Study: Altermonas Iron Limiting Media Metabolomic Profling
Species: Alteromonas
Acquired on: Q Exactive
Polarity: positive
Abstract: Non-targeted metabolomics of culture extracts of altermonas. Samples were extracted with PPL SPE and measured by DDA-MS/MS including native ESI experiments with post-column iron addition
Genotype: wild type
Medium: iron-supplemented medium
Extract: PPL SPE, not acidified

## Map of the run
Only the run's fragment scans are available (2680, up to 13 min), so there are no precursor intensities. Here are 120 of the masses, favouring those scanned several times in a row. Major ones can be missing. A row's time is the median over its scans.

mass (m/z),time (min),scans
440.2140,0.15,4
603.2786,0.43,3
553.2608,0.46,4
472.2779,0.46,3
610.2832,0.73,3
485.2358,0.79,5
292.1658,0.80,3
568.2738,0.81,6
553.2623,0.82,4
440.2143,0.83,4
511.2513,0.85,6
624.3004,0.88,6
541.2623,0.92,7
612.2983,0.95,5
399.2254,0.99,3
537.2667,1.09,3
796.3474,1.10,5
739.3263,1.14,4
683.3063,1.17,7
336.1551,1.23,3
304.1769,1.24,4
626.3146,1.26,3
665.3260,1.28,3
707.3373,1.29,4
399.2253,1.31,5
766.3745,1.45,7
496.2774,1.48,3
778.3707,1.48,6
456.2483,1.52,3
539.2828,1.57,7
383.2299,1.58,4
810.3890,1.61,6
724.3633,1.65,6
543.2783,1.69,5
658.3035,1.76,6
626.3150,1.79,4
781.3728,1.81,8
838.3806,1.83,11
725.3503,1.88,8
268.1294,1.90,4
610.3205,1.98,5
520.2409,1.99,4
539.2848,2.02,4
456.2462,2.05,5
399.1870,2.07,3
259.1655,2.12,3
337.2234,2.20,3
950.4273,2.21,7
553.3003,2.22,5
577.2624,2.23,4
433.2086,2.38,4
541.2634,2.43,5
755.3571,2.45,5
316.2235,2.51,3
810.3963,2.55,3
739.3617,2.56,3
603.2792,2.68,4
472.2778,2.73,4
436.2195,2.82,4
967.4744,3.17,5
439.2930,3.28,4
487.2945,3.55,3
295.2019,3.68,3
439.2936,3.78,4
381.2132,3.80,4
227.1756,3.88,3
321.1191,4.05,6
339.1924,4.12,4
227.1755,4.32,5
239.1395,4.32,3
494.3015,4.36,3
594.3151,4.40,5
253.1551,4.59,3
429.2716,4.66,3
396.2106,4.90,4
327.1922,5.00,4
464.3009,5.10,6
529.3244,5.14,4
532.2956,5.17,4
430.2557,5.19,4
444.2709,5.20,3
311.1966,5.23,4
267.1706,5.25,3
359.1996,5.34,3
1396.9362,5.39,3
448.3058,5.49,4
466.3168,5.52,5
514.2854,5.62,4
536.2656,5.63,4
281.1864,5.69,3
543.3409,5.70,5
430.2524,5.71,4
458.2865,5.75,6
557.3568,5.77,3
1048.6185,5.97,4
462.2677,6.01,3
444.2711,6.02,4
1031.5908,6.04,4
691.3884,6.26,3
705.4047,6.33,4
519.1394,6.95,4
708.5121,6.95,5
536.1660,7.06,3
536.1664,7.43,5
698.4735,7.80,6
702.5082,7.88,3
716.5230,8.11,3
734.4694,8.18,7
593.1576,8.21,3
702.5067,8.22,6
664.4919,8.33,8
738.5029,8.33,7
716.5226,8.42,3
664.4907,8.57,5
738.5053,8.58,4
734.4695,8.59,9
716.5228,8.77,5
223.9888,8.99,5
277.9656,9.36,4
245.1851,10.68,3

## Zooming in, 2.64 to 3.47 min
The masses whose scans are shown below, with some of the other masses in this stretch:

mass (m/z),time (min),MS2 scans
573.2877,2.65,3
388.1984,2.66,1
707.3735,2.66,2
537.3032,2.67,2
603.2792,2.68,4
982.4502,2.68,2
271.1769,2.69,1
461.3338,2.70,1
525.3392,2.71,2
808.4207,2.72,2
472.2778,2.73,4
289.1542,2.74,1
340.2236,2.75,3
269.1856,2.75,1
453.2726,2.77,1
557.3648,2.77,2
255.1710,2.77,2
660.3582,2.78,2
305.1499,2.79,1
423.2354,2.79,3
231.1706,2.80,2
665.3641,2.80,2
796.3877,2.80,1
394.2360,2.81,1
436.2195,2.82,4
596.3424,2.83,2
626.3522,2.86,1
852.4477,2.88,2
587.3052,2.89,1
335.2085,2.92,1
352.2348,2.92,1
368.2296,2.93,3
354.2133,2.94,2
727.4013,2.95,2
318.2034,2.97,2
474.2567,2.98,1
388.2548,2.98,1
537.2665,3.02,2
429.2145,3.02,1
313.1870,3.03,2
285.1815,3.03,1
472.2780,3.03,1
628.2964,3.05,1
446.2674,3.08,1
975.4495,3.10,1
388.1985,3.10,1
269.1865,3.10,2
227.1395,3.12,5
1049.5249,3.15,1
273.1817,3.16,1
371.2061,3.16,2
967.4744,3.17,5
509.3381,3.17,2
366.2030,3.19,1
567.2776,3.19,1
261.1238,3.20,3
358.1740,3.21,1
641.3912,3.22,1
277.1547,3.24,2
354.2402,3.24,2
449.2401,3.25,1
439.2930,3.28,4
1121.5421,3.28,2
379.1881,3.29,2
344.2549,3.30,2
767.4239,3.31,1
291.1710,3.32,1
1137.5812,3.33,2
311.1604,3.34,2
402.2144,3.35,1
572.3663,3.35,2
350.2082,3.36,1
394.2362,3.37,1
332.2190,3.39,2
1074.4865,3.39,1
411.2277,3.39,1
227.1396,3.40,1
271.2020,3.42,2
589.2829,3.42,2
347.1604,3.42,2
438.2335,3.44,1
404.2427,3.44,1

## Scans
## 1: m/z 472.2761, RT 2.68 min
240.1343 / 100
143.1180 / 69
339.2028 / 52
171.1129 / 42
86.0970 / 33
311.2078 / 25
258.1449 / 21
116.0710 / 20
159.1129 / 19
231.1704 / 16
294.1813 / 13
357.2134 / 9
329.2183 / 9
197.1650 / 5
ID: Ion C21H38N5O7+, likely [M+H]+ of C21H37N5O7; structure open.
Assigned peaks: 357.2134: C16H29N4O5+ | 339.2028: C16H27N4O4+ | 329.2183: C15H29N4O4+ | 294.1813: C15H24N3O3+ | 258.1449: C11H20N3O4+ | 240.1343: C11H18N3O3+ | 231.1704: C11H23N2O3+ | 197.1650: C11H21N2O+ | 171.1129: C8H15N2O2+ | 159.1129: C7H15N2O2+ | 143.1180: C7H15N2O+ | 116.0710: C5H10NO2+ | 86.0970: C5H12N+

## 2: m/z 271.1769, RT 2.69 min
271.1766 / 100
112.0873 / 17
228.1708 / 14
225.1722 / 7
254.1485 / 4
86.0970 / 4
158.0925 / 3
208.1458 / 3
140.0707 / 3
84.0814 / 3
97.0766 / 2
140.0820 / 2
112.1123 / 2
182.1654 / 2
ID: Ion C12H23N4O3+, likely [M+H]+ of C12H22N4O3; structure open. Class: Carboxylic acids and derivatives.
Assigned peaks: 271.1766: C12H23N4O3+ (precursor) | 228.1708: C11H22N3O2+ loss of HNCO | 225.1722: C11H21N4O+ loss of CH2O2 | 182.1654: C10H20N3+ loss of C2H3NO3 | 158.0925: C6H12N3O2+ | 140.0820: C6H10N3O+ | 140.0707: C7H10NO2+ | 112.1123: C7H14N+ | 112.0873: C5H10N3+ | 97.0766: C5H9N2+ | 86.0970: C5H12N+ | 84.0814: C5H10N+

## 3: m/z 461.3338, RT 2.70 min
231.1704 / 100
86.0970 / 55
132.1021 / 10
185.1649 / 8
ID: Composition C22H45N4O6+; not identified further. Class: Carboxylic acids and derivatives.
Assigned peaks: 231.1704: C11H23N2O3+ | 185.1649: C10H21N2O+ | 132.1021: C6H14NO2+ | 86.0970: C5H12N+

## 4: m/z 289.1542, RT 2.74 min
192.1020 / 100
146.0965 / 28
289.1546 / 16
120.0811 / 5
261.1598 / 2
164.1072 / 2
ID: C16H21N2O3+ fits the precursor's mass; [M+H]+ of C16H20N2O3. Structure not assigned.
Assigned peaks: 289.1546: C16H21N2O3+ (precursor) | 192.1020: C11H14NO2+ loss of C5H7NO | 146.0965: C10H12N+ | 120.0811: C8H10N+

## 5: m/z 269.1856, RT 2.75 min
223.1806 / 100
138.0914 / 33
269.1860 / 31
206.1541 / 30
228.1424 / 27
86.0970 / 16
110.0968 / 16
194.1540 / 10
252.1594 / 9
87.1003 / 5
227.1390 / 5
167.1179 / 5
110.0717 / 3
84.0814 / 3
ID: Ion C14H25N2O3+, likely [M+H]+ of C14H24N2O3; structure open. Class: Carboxylic acids and derivatives.
Assigned peaks: 269.1860: C14H25N2O3+ (precursor) | 252.1594: C14H22NO3+ loss of NH3 | 227.1390: C11H19N2O3+ loss of C3H6 | 223.1806: C13H23N2O+ loss of CH2O2 | 206.1541: C13H20NO+ loss of CH5NO2 | 194.1540: C12H20NO+ loss of C2H5NO2 | 167.1179: C9H15N2O+ | 138.0914: C8H12NO+ | 110.0968: C7H12N+ | 86.0970: C5H12N+

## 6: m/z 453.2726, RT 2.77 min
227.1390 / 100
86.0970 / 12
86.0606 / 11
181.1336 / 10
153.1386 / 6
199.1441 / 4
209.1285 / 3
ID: Composition C22H37N4O6+; not identified further. Class: Carboxylic acids and derivatives.
Assigned peaks: 227.1390: C11H19N2O3+ | 199.1441: C10H19N2O2+ | 181.1336: C10H17N2O+ | 153.1386: C9H17N2+ | 86.0970: C5H12N+ | 86.0606: C4H8NO+

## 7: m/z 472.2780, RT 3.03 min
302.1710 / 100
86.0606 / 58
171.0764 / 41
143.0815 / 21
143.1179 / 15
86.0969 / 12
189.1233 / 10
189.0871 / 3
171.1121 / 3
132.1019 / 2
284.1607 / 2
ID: Ion C21H38N5O7+, likely [M+H]+ of C21H37N5O7; structure open. Class: Carboxylic acids and derivatives.
Assigned peaks: 302.1710: C13H24N3O5+ | 189.1233: C8H17N2O3+ | 171.0764: C7H11N2O3+ | 143.1179: C7H15N2O+ | 143.0815: C6H11N2O2+ | 86.0969: C5H12N+ | 86.0606: C4H8NO+

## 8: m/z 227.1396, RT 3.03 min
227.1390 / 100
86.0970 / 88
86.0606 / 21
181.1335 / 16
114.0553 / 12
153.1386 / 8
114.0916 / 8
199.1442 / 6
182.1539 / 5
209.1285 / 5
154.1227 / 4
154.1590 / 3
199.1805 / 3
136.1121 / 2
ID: Ion C11H19N2O3+, likely [M+H]+ of C11H18N2O3; structure open. Class: Carboxylic acids and derivatives.
Possible structures for C11H18N2O3 [M+H]+ (probability): CC(C)CC1NC(=O)C2C(O)CCN2C1=O: 0.27 | cyclo(L-Leu-L-4-Hyp), CC(C)CC1NC(=O)C2CC(O)CN2C1=O: 0.12 | cyclo(2-Hydroxy-Pro-Leu), CC(C)CC1NC(=O)C2(O)CCCN2C1=O: 0.09 | CCC(C)C1NC(=O)C2C(O)CCN2C1=O: 0.06 | CC(C)CC1N=C(O)C2CCC(O)N2C1=O: 0.06 | something else: 0.40
Assigned peaks: 227.1390: C11H19N2O3+ (precursor) | 209.1285: C11H17N2O2+ loss of H2O | 199.1442: C10H19N2O2+ loss of CO | 181.1335: C10H17N2O+ loss of CH2O2 | 154.1227: C9H16NO+ loss of C2H3NO2 | 153.1386: C9H17N2+ loss of C2H2O3 | 114.0916: C6H12NO+ | 114.0553: C5H8NO2+ | 86.0970: C5H12N+ | 86.0606: C4H8NO+

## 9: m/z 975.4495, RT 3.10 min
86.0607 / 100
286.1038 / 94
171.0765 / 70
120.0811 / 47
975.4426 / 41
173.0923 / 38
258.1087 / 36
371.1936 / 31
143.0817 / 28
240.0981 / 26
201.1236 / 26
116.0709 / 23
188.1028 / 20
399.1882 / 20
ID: Small ions: 173.0923 C7H13N2O3+, 171.0765 C7H11N2O3+, 143.0817 C6H11N2O2+, 120.0811 C8H10N+, 116.0709 C5H10NO2+, 86.0607 C4H8NO+.

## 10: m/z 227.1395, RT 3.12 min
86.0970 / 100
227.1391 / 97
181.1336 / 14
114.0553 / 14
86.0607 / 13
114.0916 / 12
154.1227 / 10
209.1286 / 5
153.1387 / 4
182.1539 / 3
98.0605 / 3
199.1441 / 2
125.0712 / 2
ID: Ion C11H19N2O3+, likely [M+H]+ of C11H18N2O3; structure open. Class: Carboxylic acids and derivatives.
Possible structures for C11H18N2O3 [M+H]+ (probability): cyclo(L-Leu-L-4-Hyp), CC(C)CC1NC(=O)C2CC(O)CN2C1=O: 0.15 | CC(C)CC1NC(=O)C2C(O)CCN2C1=O: 0.11 | CCC(C)C1NC(=O)C2CC(O)CN2C1=O: 0.06 | CCC(C)C1NC(=O)C2C(O)CCN2C1=O: 0.04 | CC(C)CC1N=C(O)C2CCC(O)N2C1=O: 0.03 | something else: 0.61
Assigned peaks: 227.1391: C11H19N2O3+ (precursor) | 209.1286: C11H17N2O2+ loss of H2O | 181.1336: C10H17N2O+ loss of CH2O2 | 154.1227: C9H16NO+ loss of C2H3NO2 | 153.1387: C9H17N2+ loss of C2H2O3 | 114.0916: C6H12NO+ | 114.0553: C5H8NO2+ | 86.0970: C5H12N+ | 86.0607: C4H8NO+

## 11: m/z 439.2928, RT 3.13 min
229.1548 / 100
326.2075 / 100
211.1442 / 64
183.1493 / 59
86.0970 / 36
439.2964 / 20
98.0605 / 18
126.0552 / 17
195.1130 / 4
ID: Ion C22H39N4O5+, likely [M+H]+ of C22H38N4O5; structure open. Class: Polypeptides.
Possible structures for C22H38N4O5 [M+H]+ (probability): CC(C)CC(N)C(=O)N1CCCC1C(=O)N1CCCC1C(=O)NC(CC(C)C)C(=O)O: 0.09 | CCC(C)C(N)C(=O)N1CCCC1C(=O)N1CCCC1C(=O)NC(CC(C)C)C(=O)O (in silico): 0.07 | CCC(C)C(NC(=O)C1CCCN1C(=O)C1CCCN1C(=O)C(N)CC(C)C)C(=O)O (in silico): 0.04 | CCC(C)C(N)C(=O)N1CCCC1C(=O)N1CCCC1C(=O)NC(C(=O)O)C(C)CC (in silico): 0.04 | something else: 0.76
Assigned peaks: 439.2964: C22H39N4O5+ (precursor) | 326.2075: C16H28N3O4+ | 229.1548: C11H21N2O3+ | 211.1442: C11H19N2O2+ | 183.1493: C10H19N2O+ | 126.0552: C6H8NO2+ | 98.0605: C5H8NO+ | 86.0970: C5H12N+

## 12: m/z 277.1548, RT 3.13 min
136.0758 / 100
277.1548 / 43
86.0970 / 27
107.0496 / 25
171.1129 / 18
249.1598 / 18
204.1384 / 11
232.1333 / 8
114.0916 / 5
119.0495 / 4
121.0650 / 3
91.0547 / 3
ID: [M+H]+ of Cyclo(Tyr-Leu) (C15H20N2O3); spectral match. CC(C)CC1NC(=O)C(Cc2ccc(O)cc2)NC1=O Stereochemistry is not determined. Class: Carboxylic acids and derivatives.
Assigned peaks: 277.1548: C15H21N2O3+ (precursor) | 249.1598: C14H21N2O2+ loss of CO | 232.1333: C14H18NO2+ loss of CH3NO | 204.1384: C13H18NO+ loss of C2H3NO2 | 171.1129: C8H15N2O2+ | 136.0758: C8H10NO+ | 121.0650: C8H9O+ | 119.0495: C8H7O+ | 114.0916: C6H12NO+ | 107.0496: C7H7O+ | 91.0547: C7H7+ | 86.0970: C5H12N+

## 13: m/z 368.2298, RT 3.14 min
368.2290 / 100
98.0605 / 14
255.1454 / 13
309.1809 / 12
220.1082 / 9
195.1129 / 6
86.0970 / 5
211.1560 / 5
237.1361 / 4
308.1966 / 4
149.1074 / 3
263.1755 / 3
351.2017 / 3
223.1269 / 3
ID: Level 4: C17H29N5O4 | [M+H]+.
Assigned peaks: 368.2290: C17H30N5O4+ (precursor) | 351.2017: C17H27N4O4+ loss of NH3 | 309.1809: C16H25N2O4+ loss of CH5N3 | 308.1966: C16H26N3O3+ loss of CH4N2O | 263.1755: C15H23N2O2+ | 255.1454: C11H19N4O3+ | 237.1361: C13H19NO3+• | 220.1082: C11H14N3O2+ | 211.1560: C10H19N4O+ | 195.1129: C10H15N2O2+ | 149.1074: C9H13N2+ | 98.0605: C5H8NO+ | 86.0970: C5H12N+

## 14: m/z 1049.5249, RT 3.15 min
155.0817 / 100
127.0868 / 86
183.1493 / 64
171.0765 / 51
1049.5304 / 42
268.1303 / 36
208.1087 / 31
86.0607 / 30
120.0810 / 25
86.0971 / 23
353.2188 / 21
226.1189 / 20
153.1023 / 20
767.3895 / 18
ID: Small ions: 171.0765 C7H11N2O3+, 155.0817 C7H11N2O2+, 153.1023 C8H13N2O+, 127.0868 C6H11N2O+, 120.0810 C8H10N+, 86.0971 C5H12N+, 86.0607 C4H8NO+.

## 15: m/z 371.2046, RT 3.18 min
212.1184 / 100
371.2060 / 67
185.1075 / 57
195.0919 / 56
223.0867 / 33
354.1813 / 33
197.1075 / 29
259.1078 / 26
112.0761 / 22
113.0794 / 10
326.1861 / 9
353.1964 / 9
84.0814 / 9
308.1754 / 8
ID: Small ions: 112.0761 C6H10NO+, 84.0814 C5H10N+.

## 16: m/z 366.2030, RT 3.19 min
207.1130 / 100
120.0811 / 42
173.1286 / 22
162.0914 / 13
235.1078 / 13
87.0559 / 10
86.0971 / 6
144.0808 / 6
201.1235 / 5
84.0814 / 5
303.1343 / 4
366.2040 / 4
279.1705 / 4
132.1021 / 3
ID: Ion C18H28N3O5+, likely [M+H]+ of C18H27N3O5; structure open. Class: Polypeptides.
Possible structures for C18H27N3O5 [M+H]+ (probability): Ser-Phe-Leu, CC(C)CC(NC(=O)C(Cc1ccccc1)NC(=O)C(N)CO)C(=O)O: 0.20 | Ser-Phe-Ile, CCC(C)C(NC(=O)C(Cc1ccccc1)NC(=O)C(N)CO)C(=O)O: 0.14 | something else: 0.66
Assigned peaks: 366.2040: C18H28N3O5+ (precursor) | 303.1343: C16H19N2O4+ | 235.1078: C12H15N2O3+ | 207.1130: C11H15N2O2+ | 201.1235: C9H17N2O3+ | 173.1286: C8H17N2O2+ | 162.0914: C10H12NO+ | 144.0808: C10H10N+ | 120.0811: C8H10N+ | 87.0559: C3H7N2O+ | 86.0971: C5H12N+ | 84.0814: C5H10N+

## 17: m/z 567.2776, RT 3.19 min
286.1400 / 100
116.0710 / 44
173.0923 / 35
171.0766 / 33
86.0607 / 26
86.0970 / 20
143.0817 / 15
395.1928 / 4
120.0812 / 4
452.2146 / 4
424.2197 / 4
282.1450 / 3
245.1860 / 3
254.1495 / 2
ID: Small ions: 173.0923 C7H13N2O3+, 171.0766 C7H11N2O3+, 143.0817 C6H11N2O2+, 116.0710 C5H10NO2+, 86.0970 C5H12N+, 86.0607 C4H8NO+.

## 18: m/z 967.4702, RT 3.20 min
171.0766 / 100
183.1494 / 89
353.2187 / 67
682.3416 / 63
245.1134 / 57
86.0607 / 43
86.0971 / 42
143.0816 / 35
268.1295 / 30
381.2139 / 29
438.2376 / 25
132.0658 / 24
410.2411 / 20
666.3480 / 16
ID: Small ions: 171.0766 C7H11N2O3+, 143.0816 C6H11N2O2+, 132.0658 C5H10NO3+, 86.0971 C5H12N+, 86.0607 C4H8NO+.

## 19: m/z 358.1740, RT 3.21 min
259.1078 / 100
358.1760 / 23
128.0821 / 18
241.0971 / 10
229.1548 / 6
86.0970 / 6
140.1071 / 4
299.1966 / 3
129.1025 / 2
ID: Small ions: 128.0821 C5H10N3O+, 86.0970 C5H12N+.

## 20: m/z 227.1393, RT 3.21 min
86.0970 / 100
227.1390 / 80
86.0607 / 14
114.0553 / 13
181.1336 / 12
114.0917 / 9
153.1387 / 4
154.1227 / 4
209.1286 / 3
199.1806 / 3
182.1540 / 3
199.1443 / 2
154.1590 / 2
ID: Ion C11H19N2O3+, likely [M+H]+ of C11H18N2O3; structure open. Class: Carboxylic acids and derivatives.
Possible structures for C11H18N2O3 [M+H]+ (probability): cyclo(L-Leu-L-4-Hyp), CC(C)CC1NC(=O)C2CC(O)CN2C1=O: 0.15 | CC(C)CC1NC(=O)C2C(O)CCN2C1=O: 0.11 | CCC(C)C1NC(=O)C2CC(O)CN2C1=O: 0.06 | CCC(C)C1NC(=O)C2C(O)CCN2C1=O: 0.04 | CC(C)CC1N=C(O)C2CCC(O)N2C1=O: 0.03 | something else: 0.61
Assigned peaks: 227.1390: C11H19N2O3+ (precursor) | 181.1336: C10H17N2O+ loss of CH2O2 | 153.1387: C9H17N2+ loss of C2H2O3 | 114.0917: C6H12NO+ | 114.0553: C5H8NO2+ | 86.0970: C5H12N+ | 86.0607: C4H8NO+

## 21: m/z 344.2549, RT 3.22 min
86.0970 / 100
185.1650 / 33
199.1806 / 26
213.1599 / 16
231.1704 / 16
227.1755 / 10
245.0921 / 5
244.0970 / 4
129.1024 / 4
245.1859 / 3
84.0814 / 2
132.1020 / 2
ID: Tentatively Val-Leu-Ile, CCC(C)C(NC(=O)C(CC(C)C)NC(=O)C(N)C(C)C)C(=O)O or a related isomer (C17H33N3O4, [M+H]+). Class: Polypeptides.
Assigned peaks: 231.1704: C11H23N2O3+ | 227.1755: C12H23N2O2+ | 213.1599: C11H21N2O2+ | 199.1806: C11H23N2O+ | 185.1650: C10H21N2O+ | 86.0970: C5H12N+

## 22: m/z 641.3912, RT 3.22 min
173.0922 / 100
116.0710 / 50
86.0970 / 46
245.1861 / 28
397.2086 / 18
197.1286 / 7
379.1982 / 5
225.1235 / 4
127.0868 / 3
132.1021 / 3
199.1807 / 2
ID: Small ions: 173.0922 C7H13N2O3+, 116.0710 C5H10NO2+, 86.0970 C5H12N+. Tentative formulas, best first: C35H53N4O7+ 0.13.

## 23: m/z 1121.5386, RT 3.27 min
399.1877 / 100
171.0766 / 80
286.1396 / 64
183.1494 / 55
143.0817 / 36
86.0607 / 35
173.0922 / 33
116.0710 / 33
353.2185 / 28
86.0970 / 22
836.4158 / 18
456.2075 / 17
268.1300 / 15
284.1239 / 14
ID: Small ions: 173.0922 C7H13N2O3+, 171.0766 C7H11N2O3+, 143.0817 C6H11N2O2+, 116.0710 C5H10NO2+, 86.0970 C5H12N+, 86.0607 C4H8NO+.

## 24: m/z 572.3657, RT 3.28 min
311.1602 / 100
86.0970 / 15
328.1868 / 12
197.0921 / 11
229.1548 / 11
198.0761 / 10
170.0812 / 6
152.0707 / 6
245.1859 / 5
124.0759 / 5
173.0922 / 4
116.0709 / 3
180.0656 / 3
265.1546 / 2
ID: Small ions: 170.0812 C8H12NO3+, 152.0707 C8H10NO2+, 124.0759 C7H10NO+, 86.0970 C5H12N+.

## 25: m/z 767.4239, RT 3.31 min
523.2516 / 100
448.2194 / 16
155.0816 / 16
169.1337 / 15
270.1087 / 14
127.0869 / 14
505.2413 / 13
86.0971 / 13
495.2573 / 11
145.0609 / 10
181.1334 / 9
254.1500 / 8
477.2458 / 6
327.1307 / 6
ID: Small ions: 169.1337 C9H17N2O+, 155.0816 C7H11N2O2+, 145.0609 C5H9N2O3+, 127.0869 C6H11N2O+, 86.0971 C5H12N+.

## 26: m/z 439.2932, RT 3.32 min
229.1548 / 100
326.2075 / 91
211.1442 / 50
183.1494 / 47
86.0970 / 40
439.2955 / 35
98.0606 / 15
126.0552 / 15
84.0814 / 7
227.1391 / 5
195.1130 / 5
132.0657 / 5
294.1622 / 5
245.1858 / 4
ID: Ion C22H39N4O5+, likely [M+H]+ of C22H38N4O5; structure open. Class: Polypeptides.
Possible structures for C22H38N4O5 [M+H]+ (probability): CC(C)CC(N)C(=O)N1CCCC1C(=O)N1CCCC1C(=O)NC(CC(C)C)C(=O)O: 0.12 | CCC(C)C(NC(=O)C1CCCN1C(=O)C1CCCN1C(=O)C(N)CC(C)C)C(=O)O (in silico): 0.07 | CCC(C)C(N)C(=O)N1CCCC1C(=O)N1CCCC1C(=O)NC(C(=O)O)C(C)CC (in silico): 0.04 | something else: 0.77
Assigned peaks: 439.2955: C22H39N4O5+ (precursor) | 326.2075: C16H28N3O4+ | 245.1858: C12H25N2O3+ | 229.1548: C11H21N2O3+ | 227.1391: C11H19N2O3+ | 211.1442: C11H19N2O2+ | 195.1130: C10H15N2O2+ | 183.1494: C10H19N2O+ | 132.0657: C5H10NO3+ | 126.0552: C6H8NO2+ | 98.0606: C5H8NO+ | 86.0970: C5H12N+ | 84.0814: C5H10N+

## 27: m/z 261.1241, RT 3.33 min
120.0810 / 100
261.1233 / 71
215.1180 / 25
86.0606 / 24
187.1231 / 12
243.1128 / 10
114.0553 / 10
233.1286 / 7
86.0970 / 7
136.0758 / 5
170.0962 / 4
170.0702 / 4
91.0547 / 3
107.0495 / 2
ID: Level 3: C14H16N2O3 | [M+H]+ | cyclo(-L-Phe-D-6-Hyp) or isomer | C1(Cc2ccccc2)NC(=O)C2(O)CCCN2C1=O Could also be cyclo(Phe-4-Hyp) (O=C1NC(Cc2ccccc2)C(=O)N2CC(O)CC12). (Carboxylic acids and derivatives).
Assigned peaks: 261.1233: C14H17N2O3+ (precursor) | 215.1180: C13H15N2O+ loss of CH2O2 | 187.1231: C12H15N2+ loss of C2H2O3 | 170.0962: C12H12N+ loss of C2H5NO3 | 120.0810: C8H10N+ | 114.0553: C5H8NO2+ | 91.0547: C7H7+ | 86.0606: C4H8NO+

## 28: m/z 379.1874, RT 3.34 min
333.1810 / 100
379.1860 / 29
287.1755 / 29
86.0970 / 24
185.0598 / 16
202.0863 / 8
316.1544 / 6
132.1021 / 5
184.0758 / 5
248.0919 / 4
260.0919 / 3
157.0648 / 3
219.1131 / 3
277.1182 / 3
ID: Ion C19H27N2O6+, likely [M+H]+ of C19H26N2O6; structure open.
Assigned peaks: 379.1860: C19H27N2O6+ (precursor) | 333.1810: C18H25N2O4+ loss of CH2O2 | 316.1544: C18H22NO4+ loss of CH5NO2 | 287.1755: C17H23N2O2+ loss of C2H4O4 | 202.0863: C12H12NO2+ | 185.0598: C12H9O2+ | 184.0758: C12H10NO+ | 132.1021: C6H14NO2+ | 86.0970: C5H12N+

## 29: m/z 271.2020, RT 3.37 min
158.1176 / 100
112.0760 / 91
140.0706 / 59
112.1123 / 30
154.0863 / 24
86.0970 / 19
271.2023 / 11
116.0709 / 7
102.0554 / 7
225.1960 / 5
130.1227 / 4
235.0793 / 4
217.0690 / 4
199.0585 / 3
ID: Ion C14H27N2O3+, likely [M+H]+ of C14H26N2O3; structure open. Class: Carboxylic acids and derivatives.
Possible structures for C14H26N2O3 [M+H]+ (probability): CC(C)CC(NC(C)C(=O)NC1CCCC1)C(=O)O: 0.43 | CC(C)CC(NC(C)C(=O)N1CCCCC1)C(=O)O: 0.07 | something else: 0.50
Assigned peaks: 271.2023: C14H27N2O3+ (precursor) | 225.1960: C13H25N2O+ loss of CH2O2 | 158.1176: C8H16NO2+ | 154.0863: C8H12NO2+ | 140.0706: C7H10NO2+ | 130.1227: C7H16NO+ | 116.0709: C5H10NO2+ | 112.1123: C7H14N+ | 112.0760: C6H10NO+ | 102.0554: C4H8NO2+ | 86.0970: C5H12N+

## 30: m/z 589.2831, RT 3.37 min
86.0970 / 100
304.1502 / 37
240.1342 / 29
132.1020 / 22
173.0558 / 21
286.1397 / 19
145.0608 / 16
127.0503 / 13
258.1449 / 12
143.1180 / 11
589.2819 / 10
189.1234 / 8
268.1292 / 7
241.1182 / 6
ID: Ion C24H41N6O11+, likely [M+H]+ of C24H40N6O11; structure open.
Assigned peaks: 589.2819: C24H41N6O11+ (precursor) | 304.1502: C12H22N3O6+ | 286.1397: C12H20N3O5+ | 268.1292: C12H18N3O4+ | 258.1449: C11H20N3O4+ | 241.1182: C11H17N2O4+ | 240.1342: C11H18N3O3+ | 189.1234: C8H17N2O3+ | 173.0558: C6H9N2O4+ | 145.0608: C5H9N2O3+ | 143.1180: C7H15N2O+ | 132.1020: C6H14NO2+ | 127.0503: C5H7N2O2+ | 86.0970: C5H12N+

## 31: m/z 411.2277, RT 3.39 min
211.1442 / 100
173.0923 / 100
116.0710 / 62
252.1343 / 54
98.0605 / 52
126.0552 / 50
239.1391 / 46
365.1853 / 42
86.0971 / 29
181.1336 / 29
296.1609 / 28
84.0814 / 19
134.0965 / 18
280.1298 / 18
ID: Ion formula probably C24H31N2O4+.
Assigned peaks: 365.1853: C22H25N2O3+ loss of C2H6O | 239.1391: C12H19N2O3+ | 211.1442: C11H19N2O2+ | 181.1336: C10H17N2O+ | 173.0923: C7H13N2O3+ | 134.0965: C9H12N+ | 126.0552: C6H8NO2+ | 116.0710: C5H10NO2+ | 98.0605: C5H8NO+ | 86.0971: C5H12N+ | 84.0814: C5H10N+

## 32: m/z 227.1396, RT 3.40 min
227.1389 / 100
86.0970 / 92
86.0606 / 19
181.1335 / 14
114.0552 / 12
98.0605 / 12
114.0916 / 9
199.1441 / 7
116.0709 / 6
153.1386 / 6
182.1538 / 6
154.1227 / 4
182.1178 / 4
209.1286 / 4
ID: Composition C11H19N2O3+; not identified further. Class: Carboxylic acids and derivatives.
Assigned peaks: 227.1389: C11H19N2O3+ (precursor) | 209.1286: C11H17N2O2+ loss of H2O | 199.1441: C10H19N2O2+ loss of CO | 182.1178: C10H16NO2+ loss of CH3NO | 181.1335: C10H17N2O+ loss of CH2O2 | 154.1227: C9H16NO+ loss of C2H3NO2 | 153.1386: C9H17N2+ loss of C2H2O3 | 116.0709: C5H10NO2+ | 114.0916: C6H12NO+ | 114.0552: C5H8NO2+ | 98.0605: C5H8NO+ | 86.0970: C5H12N+ | 86.0606: C4H8NO+

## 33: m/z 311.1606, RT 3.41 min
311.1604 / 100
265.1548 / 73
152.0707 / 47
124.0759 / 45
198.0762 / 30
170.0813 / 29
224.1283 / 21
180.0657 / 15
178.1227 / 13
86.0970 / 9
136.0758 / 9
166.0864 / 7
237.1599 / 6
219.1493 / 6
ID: Composition C15H23N2O5+; not identified further. Class: Carboxylic acids and derivatives.
Assigned peaks: 311.1604: C15H23N2O5+ (precursor) | 265.1548: C14H21N2O3+ loss of CH2O2 | 237.1599: C13H21N2O2+ loss of C2H2O3 | 224.1283: C12H18NO3+ loss of C3H5NO2 | 219.1493: C13H19N2O+ loss of C2H4O4 | 198.0762: C9H12NO4+ | 180.0657: C9H10NO3+ | 178.1227: C11H16NO+ | 170.0813: C8H12NO3+ | 166.0864: C9H12NO2+ | 152.0707: C8H10NO2+ | 136.0758: C8H10NO+ | 124.0759: C7H10NO+ | 86.0970: C5H12N+

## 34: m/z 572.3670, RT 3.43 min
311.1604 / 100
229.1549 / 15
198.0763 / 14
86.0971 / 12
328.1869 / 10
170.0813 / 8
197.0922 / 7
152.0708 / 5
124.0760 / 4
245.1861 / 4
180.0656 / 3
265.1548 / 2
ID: Small ions: 170.0813 C8H12NO3+, 152.0708 C8H10NO2+, 86.0971 C5H12N+.

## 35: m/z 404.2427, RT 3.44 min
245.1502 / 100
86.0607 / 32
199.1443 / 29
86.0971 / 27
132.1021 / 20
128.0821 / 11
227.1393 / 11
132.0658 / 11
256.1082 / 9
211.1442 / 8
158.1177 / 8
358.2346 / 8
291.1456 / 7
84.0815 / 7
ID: Small ions: 158.1177 C8H16NO2+, 132.1021 C6H14NO2+, 132.0658 C5H10NO3+, 128.0821 C5H10N3O+, 86.0971 C5H12N+, 86.0607 C4H8NO+, 84.0815 C5H10N+.

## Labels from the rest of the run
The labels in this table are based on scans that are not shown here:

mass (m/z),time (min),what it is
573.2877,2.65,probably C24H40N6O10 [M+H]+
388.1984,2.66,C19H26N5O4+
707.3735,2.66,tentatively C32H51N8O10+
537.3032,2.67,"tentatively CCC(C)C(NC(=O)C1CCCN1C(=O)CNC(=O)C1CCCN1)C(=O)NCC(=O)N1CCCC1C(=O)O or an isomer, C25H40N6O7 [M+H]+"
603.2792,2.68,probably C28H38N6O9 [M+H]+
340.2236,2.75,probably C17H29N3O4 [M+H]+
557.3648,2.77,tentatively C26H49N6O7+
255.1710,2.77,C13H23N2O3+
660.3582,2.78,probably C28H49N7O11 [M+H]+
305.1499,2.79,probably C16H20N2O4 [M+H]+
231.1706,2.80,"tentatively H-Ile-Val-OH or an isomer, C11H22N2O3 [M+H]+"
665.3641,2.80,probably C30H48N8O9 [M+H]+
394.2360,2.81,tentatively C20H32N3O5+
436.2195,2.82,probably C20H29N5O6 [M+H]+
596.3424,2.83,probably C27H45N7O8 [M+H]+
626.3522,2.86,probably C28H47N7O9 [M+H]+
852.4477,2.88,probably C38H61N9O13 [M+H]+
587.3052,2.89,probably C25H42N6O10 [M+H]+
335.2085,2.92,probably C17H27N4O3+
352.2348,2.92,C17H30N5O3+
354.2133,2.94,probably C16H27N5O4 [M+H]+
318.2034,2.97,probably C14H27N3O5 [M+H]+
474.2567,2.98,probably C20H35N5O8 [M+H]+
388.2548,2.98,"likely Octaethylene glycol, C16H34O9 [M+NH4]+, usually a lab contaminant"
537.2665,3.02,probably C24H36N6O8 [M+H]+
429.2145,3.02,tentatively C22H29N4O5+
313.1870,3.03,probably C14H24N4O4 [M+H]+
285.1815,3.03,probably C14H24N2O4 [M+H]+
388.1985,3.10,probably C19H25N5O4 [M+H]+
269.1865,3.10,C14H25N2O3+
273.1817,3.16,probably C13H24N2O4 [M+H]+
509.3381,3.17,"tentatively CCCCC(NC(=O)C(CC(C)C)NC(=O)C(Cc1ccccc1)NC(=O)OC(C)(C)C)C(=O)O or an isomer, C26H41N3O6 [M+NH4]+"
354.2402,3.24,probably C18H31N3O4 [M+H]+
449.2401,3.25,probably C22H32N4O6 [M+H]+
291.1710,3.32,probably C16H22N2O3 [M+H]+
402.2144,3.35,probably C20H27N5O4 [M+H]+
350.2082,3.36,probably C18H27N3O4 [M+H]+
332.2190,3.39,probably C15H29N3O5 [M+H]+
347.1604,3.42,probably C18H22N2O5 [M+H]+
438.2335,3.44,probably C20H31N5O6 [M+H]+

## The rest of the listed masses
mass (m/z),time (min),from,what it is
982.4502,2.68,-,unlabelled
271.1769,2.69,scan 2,probably C12H22N4O3 [M+H]+
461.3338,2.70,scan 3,C22H45N4O6+
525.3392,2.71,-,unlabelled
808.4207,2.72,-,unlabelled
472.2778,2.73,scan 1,probably C21H37N5O7 [M+H]+
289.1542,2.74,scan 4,probably C16H20N2O3 [M+H]+
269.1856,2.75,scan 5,probably C14H24N2O3 [M+H]+
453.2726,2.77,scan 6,C22H37N4O6+
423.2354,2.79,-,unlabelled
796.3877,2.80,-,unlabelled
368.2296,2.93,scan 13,probably C17H29N5O4 [M+H]+
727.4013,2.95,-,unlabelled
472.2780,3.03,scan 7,probably C21H37N5O7 [M+H]+
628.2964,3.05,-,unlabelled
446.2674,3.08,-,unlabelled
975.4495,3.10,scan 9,unlabelled
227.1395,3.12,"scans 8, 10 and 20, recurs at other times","probably C11H18N2O3 [M+H]+ (perhaps background, or a peak's tail)"
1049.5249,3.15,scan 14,unlabelled
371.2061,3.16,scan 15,unlabelled
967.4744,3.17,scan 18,unlabelled
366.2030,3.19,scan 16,probably C18H27N3O5 [M+H]+
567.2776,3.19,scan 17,unlabelled
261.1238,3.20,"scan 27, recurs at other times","tentatively cyclo(-L-Phe-D-6-Hyp) or an isomer, C14H16N2O3 [M+H]+ (perhaps background, or a peak's tail)"
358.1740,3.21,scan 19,unlabelled
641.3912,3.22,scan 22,unlabelled
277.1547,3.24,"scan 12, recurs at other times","putatively Cyclo(Tyr-Leu) or an isomer, C15H20N2O3 [M+H]+ (perhaps background, or a peak's tail)"
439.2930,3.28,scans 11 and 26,probably C22H38N4O5 [M+H]+
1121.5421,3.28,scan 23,unlabelled
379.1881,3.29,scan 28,probably C19H26N2O6 [M+H]+
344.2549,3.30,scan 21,"tentatively Val-Leu-Ile or an isomer, C17H33N3O4 [M+H]+"
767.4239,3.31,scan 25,unlabelled
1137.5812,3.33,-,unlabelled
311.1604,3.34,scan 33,C15H23N2O5+
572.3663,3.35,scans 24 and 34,unlabelled
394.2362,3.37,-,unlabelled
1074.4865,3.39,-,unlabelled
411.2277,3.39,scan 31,tentatively C24H31N2O4+
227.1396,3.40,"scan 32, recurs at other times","C11H19N2O3+ (perhaps background, or a peak's tail)"
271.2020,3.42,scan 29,probably C14H26N2O3 [M+H]+
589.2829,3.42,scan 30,probably C24H40N6O11 [M+H]+
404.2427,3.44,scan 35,unlabelled